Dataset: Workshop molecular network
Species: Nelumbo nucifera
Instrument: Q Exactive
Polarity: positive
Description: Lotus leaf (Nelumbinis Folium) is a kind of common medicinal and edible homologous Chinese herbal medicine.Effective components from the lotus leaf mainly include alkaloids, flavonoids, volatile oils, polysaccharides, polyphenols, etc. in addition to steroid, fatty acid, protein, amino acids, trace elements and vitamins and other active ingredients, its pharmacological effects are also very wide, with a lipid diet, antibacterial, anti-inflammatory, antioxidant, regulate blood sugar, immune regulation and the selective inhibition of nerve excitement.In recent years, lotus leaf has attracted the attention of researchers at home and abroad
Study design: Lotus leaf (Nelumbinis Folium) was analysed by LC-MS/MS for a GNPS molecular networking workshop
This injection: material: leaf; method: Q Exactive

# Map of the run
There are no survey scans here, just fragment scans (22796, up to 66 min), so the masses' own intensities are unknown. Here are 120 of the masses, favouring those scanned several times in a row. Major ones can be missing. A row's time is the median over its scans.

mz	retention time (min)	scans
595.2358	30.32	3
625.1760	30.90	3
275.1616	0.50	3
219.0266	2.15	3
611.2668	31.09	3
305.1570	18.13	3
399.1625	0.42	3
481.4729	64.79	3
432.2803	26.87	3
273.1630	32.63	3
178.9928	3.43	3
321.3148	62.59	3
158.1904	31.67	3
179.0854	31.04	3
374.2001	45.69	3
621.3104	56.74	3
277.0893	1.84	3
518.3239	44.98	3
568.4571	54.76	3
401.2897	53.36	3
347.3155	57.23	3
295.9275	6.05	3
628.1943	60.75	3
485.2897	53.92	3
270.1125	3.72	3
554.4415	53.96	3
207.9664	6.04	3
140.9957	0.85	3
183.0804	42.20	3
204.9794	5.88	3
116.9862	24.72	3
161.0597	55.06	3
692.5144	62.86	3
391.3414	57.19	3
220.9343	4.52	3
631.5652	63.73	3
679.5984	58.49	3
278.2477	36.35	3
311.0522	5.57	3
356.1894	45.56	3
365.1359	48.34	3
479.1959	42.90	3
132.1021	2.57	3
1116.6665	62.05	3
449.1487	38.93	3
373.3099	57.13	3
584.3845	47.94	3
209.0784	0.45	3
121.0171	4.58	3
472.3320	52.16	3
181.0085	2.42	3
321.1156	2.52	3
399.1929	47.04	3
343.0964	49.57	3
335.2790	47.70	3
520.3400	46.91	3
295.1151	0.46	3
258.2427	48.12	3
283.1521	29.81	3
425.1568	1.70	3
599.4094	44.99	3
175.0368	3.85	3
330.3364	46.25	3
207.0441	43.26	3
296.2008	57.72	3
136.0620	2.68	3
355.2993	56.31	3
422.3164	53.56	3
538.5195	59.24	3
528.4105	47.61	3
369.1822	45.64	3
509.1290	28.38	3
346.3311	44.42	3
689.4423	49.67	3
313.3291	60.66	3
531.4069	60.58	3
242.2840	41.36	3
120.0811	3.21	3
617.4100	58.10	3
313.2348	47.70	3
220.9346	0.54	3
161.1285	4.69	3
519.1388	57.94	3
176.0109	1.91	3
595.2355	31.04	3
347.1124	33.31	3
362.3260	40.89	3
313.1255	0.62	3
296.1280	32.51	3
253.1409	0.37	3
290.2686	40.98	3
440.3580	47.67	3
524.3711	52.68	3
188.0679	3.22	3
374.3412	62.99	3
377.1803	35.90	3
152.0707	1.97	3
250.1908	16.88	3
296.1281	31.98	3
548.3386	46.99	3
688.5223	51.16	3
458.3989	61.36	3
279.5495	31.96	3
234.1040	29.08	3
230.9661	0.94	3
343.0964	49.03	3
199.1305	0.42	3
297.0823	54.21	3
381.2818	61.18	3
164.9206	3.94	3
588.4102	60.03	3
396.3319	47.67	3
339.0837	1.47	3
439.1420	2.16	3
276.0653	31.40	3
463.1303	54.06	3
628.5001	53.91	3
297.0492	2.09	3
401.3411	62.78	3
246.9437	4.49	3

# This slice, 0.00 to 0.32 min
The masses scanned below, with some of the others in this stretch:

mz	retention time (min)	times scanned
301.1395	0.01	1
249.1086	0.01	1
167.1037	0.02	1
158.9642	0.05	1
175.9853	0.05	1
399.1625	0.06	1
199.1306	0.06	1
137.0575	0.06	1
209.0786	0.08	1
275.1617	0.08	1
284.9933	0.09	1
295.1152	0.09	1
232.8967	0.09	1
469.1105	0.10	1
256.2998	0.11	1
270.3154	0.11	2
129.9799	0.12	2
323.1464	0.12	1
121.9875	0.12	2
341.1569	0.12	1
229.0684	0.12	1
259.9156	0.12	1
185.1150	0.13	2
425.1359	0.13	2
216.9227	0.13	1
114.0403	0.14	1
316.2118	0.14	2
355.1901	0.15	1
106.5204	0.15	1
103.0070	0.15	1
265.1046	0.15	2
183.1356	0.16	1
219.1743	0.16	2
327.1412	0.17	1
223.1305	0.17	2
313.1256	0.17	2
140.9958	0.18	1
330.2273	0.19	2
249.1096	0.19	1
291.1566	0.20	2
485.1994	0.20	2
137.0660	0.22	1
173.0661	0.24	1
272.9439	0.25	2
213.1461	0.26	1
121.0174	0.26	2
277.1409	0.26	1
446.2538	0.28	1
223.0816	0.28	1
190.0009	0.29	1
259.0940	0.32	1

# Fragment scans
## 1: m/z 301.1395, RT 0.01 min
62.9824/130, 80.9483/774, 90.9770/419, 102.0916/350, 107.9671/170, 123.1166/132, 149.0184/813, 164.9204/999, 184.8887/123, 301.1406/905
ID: Small ions: 123.1166 C9H15+, 102.0916 C5H12NO+.

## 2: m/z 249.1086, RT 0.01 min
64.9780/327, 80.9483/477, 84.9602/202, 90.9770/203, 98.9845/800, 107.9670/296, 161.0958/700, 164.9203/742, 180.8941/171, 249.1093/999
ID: No annotation.

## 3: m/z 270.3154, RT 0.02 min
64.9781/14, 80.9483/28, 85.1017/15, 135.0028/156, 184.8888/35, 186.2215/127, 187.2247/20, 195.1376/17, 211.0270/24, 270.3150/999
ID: Composition C18H40N+; not identified further.

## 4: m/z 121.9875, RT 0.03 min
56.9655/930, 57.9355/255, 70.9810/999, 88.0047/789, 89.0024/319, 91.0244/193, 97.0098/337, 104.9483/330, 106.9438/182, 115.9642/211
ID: Likely inorganic or metal-containing ion. Estimated probability 0.80.

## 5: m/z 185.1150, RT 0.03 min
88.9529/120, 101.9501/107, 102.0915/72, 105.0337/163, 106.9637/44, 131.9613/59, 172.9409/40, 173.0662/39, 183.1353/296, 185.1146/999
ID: Unassigned.

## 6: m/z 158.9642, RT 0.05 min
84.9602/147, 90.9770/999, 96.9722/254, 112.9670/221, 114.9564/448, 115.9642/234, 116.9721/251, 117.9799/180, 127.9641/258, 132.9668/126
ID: Likely salt cluster ion. Estimated probability 0.65.

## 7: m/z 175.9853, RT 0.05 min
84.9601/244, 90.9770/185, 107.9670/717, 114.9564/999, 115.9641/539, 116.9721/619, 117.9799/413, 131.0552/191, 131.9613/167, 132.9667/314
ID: Likely inorganic or metal-containing ion. Estimated probability 0.80.

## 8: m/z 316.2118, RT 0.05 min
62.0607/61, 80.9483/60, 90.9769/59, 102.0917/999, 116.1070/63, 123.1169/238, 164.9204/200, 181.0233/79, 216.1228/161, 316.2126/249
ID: Likely formula C16H29NO5 ([M+H]+, ion C16H30NO5+). Estimated probability 0.86.
Annotated peaks: m/z 316.2126 precursor | m/z 216.1228 C10H18NO4+ | m/z 123.1169 C9H15+ | m/z 116.1070 C6H14NO+ | m/z 102.0917 C5H12NO+ | m/z 62.0607 C2H8NO+
Structure candidates for C16H29NO5 [M+H]+, most likely first: COC(=O)CCC(=O)OCCN1C(C)(C)CC(O)CC1(C)C (0.48) | C=C(CC(=O)OC)OOCCN1C(C)(C)CC(O)CC1(C)C (0.11) | CC(=O)OCC1COC2(CC(C)(C)N(CCO)C(C)(C)C2)O1 (0.03) | none of these (0.38)

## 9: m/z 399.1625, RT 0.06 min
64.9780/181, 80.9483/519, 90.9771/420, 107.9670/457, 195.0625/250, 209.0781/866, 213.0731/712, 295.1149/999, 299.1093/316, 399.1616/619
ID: Likely formula C17H28O9 ([M+Na]+, ion C17H28NaO9+). Estimated probability 0.99. Class: Carboxylic acids and derivatives.
Annotated peaks: m/z 399.1616 precursor | m/z 295.1149 C13H20NaO6+ | m/z 213.0731 C8H14NaO5+ | m/z 209.0781 C9H14NaO4+ | m/z 195.0625 C8H12NaO4+

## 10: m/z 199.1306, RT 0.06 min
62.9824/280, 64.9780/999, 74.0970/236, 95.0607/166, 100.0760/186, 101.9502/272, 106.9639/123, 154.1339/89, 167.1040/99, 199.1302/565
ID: Small ions: 154.1339 C8H16N3+, 74.0970 C4H12N+.

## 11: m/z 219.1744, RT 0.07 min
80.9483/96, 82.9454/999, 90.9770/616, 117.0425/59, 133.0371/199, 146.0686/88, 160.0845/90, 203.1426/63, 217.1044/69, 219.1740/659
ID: Composition C15H23O+; not identified further. A better scan would help confirm this. Some main peaks are unassigned, so the spectrum may be mixed.

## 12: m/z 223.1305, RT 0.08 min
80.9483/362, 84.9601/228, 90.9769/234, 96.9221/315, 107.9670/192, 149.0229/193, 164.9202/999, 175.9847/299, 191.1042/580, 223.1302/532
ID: Losses from the precursor: CH4O to 191.1042.

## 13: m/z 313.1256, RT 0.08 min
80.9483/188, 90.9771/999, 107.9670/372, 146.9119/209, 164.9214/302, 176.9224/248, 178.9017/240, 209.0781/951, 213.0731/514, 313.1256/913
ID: Likely formula C13H22O7 ([M+Na]+, ion C13H22NaO7+). Some main peaks are unassigned, so the spectrum may be mixed.

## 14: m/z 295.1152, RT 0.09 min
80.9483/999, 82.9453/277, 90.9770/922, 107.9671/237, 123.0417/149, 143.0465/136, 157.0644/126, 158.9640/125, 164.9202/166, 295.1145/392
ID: Composition C13H20NaO6+; not identified further. Another ion of the same compound would help confirm this. Some main peaks are unassigned, so the spectrum may be mixed.

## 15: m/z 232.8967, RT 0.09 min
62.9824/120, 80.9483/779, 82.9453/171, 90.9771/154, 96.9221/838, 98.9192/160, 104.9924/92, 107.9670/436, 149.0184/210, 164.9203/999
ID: Likely inorganic or metal-containing ion. Estimated probability 0.80.

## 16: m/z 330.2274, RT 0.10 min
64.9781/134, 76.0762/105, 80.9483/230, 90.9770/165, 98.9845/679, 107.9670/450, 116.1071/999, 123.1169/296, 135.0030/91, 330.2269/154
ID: Ion formula probably C17H32NO5+. Some main peaks are unassigned, so the spectrum may be mixed.

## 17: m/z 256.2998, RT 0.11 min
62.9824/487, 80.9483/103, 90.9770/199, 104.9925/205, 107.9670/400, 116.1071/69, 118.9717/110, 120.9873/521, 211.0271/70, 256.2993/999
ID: No annotation.

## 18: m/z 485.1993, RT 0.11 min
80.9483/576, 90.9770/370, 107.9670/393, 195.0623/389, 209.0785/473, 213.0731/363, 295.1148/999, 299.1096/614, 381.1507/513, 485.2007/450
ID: Likely formula C21H34O11 ([M+Na]+, ion C21H34NaO11+).

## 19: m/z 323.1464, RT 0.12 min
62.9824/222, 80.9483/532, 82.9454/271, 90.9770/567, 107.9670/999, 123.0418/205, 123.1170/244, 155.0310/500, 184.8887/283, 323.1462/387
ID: Ion formula probably C15H24NaO6+. The call may need more than this one scan. Some main peaks are unassigned, so the spectrum may be mixed.

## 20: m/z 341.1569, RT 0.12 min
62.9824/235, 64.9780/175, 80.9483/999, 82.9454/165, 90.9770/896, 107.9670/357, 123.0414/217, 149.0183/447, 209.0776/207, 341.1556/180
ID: Ion formula probably C15H26NaO7+. The call may need more than this one scan. Some main peaks are unassigned, so the spectrum may be mixed.

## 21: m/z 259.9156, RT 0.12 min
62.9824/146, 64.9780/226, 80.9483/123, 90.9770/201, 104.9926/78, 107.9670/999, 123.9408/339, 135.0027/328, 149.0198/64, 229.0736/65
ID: Likely inorganic or metal-containing ion. Estimated probability 0.80.

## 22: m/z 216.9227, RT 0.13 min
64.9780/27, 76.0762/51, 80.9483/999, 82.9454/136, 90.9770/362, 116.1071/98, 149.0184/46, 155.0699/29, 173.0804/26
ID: Likely salt cluster ion: C2O2ClF3Na3+. Estimated probability 0.97.

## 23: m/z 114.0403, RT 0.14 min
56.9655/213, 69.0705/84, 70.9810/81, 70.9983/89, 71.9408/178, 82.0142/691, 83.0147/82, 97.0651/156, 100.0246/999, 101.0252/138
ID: Likely magnesium adduct ion: MgC3H8NO2+. Estimated probability 0.73.

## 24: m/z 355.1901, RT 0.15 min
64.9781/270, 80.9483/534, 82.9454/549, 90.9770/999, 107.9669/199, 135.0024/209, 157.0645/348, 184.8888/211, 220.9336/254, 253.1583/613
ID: Ion formula probably C22H27O4+. Some main peaks are unassigned, so the spectrum may be mixed.

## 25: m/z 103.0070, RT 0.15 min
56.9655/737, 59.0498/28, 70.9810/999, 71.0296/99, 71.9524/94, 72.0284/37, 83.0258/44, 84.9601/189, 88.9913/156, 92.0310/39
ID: Likely calcium adduct ion: CaC2H7O2+. Estimated probability 0.87.

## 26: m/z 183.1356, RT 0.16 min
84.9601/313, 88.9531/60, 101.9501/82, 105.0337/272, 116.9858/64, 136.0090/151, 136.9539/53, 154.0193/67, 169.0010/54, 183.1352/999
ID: No annotation.

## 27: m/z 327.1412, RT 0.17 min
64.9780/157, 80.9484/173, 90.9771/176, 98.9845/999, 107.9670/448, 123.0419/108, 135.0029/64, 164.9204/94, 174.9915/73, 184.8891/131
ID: Ion formula probably C14H24NaO7+. The call may need more than this one scan. Estimated probability 0.73.
Annotated peaks: m/z 123.0419 C5H8NaO2+

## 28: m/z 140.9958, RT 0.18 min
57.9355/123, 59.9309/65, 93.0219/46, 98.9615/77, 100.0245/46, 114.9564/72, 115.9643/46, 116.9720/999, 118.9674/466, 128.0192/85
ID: Likely inorganic or metal-containing ion. Estimated probability 0.80.

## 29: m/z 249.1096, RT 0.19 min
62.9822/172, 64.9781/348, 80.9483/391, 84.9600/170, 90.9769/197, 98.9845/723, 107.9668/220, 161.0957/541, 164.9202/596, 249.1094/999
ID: Not annotated.

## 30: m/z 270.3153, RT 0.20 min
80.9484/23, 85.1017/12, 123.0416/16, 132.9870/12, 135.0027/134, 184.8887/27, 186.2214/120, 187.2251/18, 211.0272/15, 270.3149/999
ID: Composition C18H40N+; not identified further.

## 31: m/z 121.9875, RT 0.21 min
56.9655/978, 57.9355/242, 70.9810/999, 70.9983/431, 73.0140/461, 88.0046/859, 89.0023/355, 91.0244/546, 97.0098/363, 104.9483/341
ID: Likely inorganic or metal-containing ion. Estimated probability 0.80.

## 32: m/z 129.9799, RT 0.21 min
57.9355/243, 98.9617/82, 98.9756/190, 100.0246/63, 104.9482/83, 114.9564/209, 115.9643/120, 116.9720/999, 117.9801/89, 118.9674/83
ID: Likely inorganic or metal-containing ion. Estimated probability 0.80.

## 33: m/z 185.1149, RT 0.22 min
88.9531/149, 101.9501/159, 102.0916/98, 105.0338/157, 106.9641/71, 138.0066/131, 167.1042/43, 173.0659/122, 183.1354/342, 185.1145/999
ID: Losses from the precursor: H2O to 167.1042.

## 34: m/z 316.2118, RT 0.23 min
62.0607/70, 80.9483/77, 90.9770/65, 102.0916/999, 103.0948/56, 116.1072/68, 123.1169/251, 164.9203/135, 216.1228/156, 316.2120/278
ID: Tentatively COC(=O)CCC(=O)OCCN1C(C)(C)CC(O)CC1(C)C or a related isomer (C16H29NO5, [M+H]+). Estimated probability 0.52.
Annotated peaks: m/z 316.2120 precursor | m/z 216.1228 C10H18NO4+ | m/z 123.1169 C9H15+ | m/z 116.1072 C6H14NO+ | m/z 102.0916 C5H12NO+ | m/z 62.0607 C2H8NO+
Structure candidates for C16H29NO5 [M+H]+, most likely first: COC(=O)CCC(=O)OCCN1C(C)(C)CC(O)CC1(C)C (0.16) | C=C(CC(=O)OC)OOCCN1C(C)(C)CC(O)CC1(C)C (0.06) | COC(=O)CCC(=O)OCCN1C(C)(C)CCC(O)C1(C)C (0.05) | COC(=O)CCC(=O)OC1CC(C)(C)N(CCO)C(C)(C)C1 (in silico) (0.03) | none of these (0.70)

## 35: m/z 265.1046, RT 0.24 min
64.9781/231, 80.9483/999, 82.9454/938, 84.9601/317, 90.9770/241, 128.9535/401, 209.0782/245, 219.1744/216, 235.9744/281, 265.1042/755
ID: Not annotated.

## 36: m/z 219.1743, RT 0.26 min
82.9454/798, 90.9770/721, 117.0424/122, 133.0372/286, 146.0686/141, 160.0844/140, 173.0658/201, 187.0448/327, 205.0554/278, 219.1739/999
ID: Composition C15H23O+; not identified further. A better scan would help confirm this. Some main peaks are unassigned, so the spectrum may be mixed.

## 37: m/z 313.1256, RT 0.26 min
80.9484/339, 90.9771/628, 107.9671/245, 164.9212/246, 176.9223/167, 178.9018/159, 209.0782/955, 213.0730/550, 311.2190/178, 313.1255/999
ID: Likely formula C13H22O7 ([M+Na]+, ion C13H22NaO7+).

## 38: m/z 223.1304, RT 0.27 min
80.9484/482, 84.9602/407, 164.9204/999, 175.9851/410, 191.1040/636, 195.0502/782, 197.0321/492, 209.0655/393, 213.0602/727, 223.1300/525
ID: Ion formula probably C11H20NaO3+. The call may need more than this one scan. Some main peaks are unassigned, so the spectrum may be mixed.

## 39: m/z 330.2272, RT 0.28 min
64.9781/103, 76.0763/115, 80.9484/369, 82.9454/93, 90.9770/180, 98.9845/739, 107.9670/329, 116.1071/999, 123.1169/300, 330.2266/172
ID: Ion formula probably C17H32NO5+. Some main peaks are unassigned, so the spectrum may be mixed.

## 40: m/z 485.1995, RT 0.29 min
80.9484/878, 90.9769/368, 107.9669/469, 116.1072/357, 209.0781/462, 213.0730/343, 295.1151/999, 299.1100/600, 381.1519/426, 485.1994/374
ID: Likely formula C21H34O11 ([M+Na]+, ion C21H34NaO11+).

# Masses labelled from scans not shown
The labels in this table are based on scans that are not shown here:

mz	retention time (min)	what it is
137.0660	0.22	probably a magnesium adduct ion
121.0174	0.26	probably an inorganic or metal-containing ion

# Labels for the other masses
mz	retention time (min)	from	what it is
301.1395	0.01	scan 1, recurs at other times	no label (perhaps background, or a peak's tail)
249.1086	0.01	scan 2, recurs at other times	no label (perhaps background, or a peak's tail)
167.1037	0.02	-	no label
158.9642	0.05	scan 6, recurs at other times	probably a salt cluster ion (perhaps background, or a peak's tail)
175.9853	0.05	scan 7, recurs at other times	probably an inorganic or metal-containing ion (perhaps background, or a peak's tail)
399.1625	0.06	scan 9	probably C17H28O9 [M+Na]+
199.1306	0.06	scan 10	no label
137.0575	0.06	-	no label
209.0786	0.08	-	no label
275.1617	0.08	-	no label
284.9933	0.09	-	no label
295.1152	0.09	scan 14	probably C13H20NaO6+ (the spectrum may be mixed)
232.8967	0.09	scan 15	probably an inorganic or metal-containing ion
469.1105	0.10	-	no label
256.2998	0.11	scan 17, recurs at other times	no label (perhaps background, or a peak's tail)
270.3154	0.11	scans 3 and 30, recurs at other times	probably C18H40N+ (perhaps background, or a peak's tail)
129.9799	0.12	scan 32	probably an inorganic or metal-containing ion
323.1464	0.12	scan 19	tentatively C15H24NaO6+ (the spectrum may be mixed)
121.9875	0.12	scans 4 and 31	probably an inorganic or metal-containing ion
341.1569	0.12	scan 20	tentatively C15H26NaO7+ (the spectrum may be mixed)
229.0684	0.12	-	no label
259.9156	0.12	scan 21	probably an inorganic or metal-containing ion
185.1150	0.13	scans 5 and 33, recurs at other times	no label (perhaps background, or a peak's tail)
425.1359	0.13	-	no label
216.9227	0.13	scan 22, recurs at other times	probably a salt cluster ion (perhaps background, or a peak's tail)
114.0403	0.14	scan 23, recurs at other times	probably a magnesium adduct ion (perhaps background, or a peak's tail)
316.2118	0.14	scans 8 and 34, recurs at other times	tentatively COC(=O)CCC(=O)OCCN1C(C)(C)CC(O)CC1(C)C or an isomer, C16H29NO5 [M+H]+, usually a lab contaminant (perhaps background, or a peak's tail)
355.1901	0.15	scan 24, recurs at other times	tentatively C22H27O4+ (the spectrum may be mixed) (perhaps background, or a peak's tail)
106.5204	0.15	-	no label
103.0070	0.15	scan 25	probably a calcium adduct ion
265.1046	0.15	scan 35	no label
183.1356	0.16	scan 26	no label
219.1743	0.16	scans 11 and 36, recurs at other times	probably C15H23O+ (the spectrum may be mixed) (perhaps background, or a peak's tail)
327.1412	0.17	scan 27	tentatively C14H24NaO7+
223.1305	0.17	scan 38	tentatively C11H20NaO3+ (the spectrum may be mixed)
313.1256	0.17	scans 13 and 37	probably C13H22O7 [M+Na]+ (the spectrum may be mixed)
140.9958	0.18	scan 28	probably an inorganic or metal-containing ion
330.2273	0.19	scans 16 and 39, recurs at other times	tentatively C17H32NO5+ (the spectrum may be mixed) (perhaps background, or a peak's tail)
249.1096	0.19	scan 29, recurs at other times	no label (perhaps background, or a peak's tail)
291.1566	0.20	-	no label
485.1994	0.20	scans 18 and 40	probably C21H34O11 [M+Na]+
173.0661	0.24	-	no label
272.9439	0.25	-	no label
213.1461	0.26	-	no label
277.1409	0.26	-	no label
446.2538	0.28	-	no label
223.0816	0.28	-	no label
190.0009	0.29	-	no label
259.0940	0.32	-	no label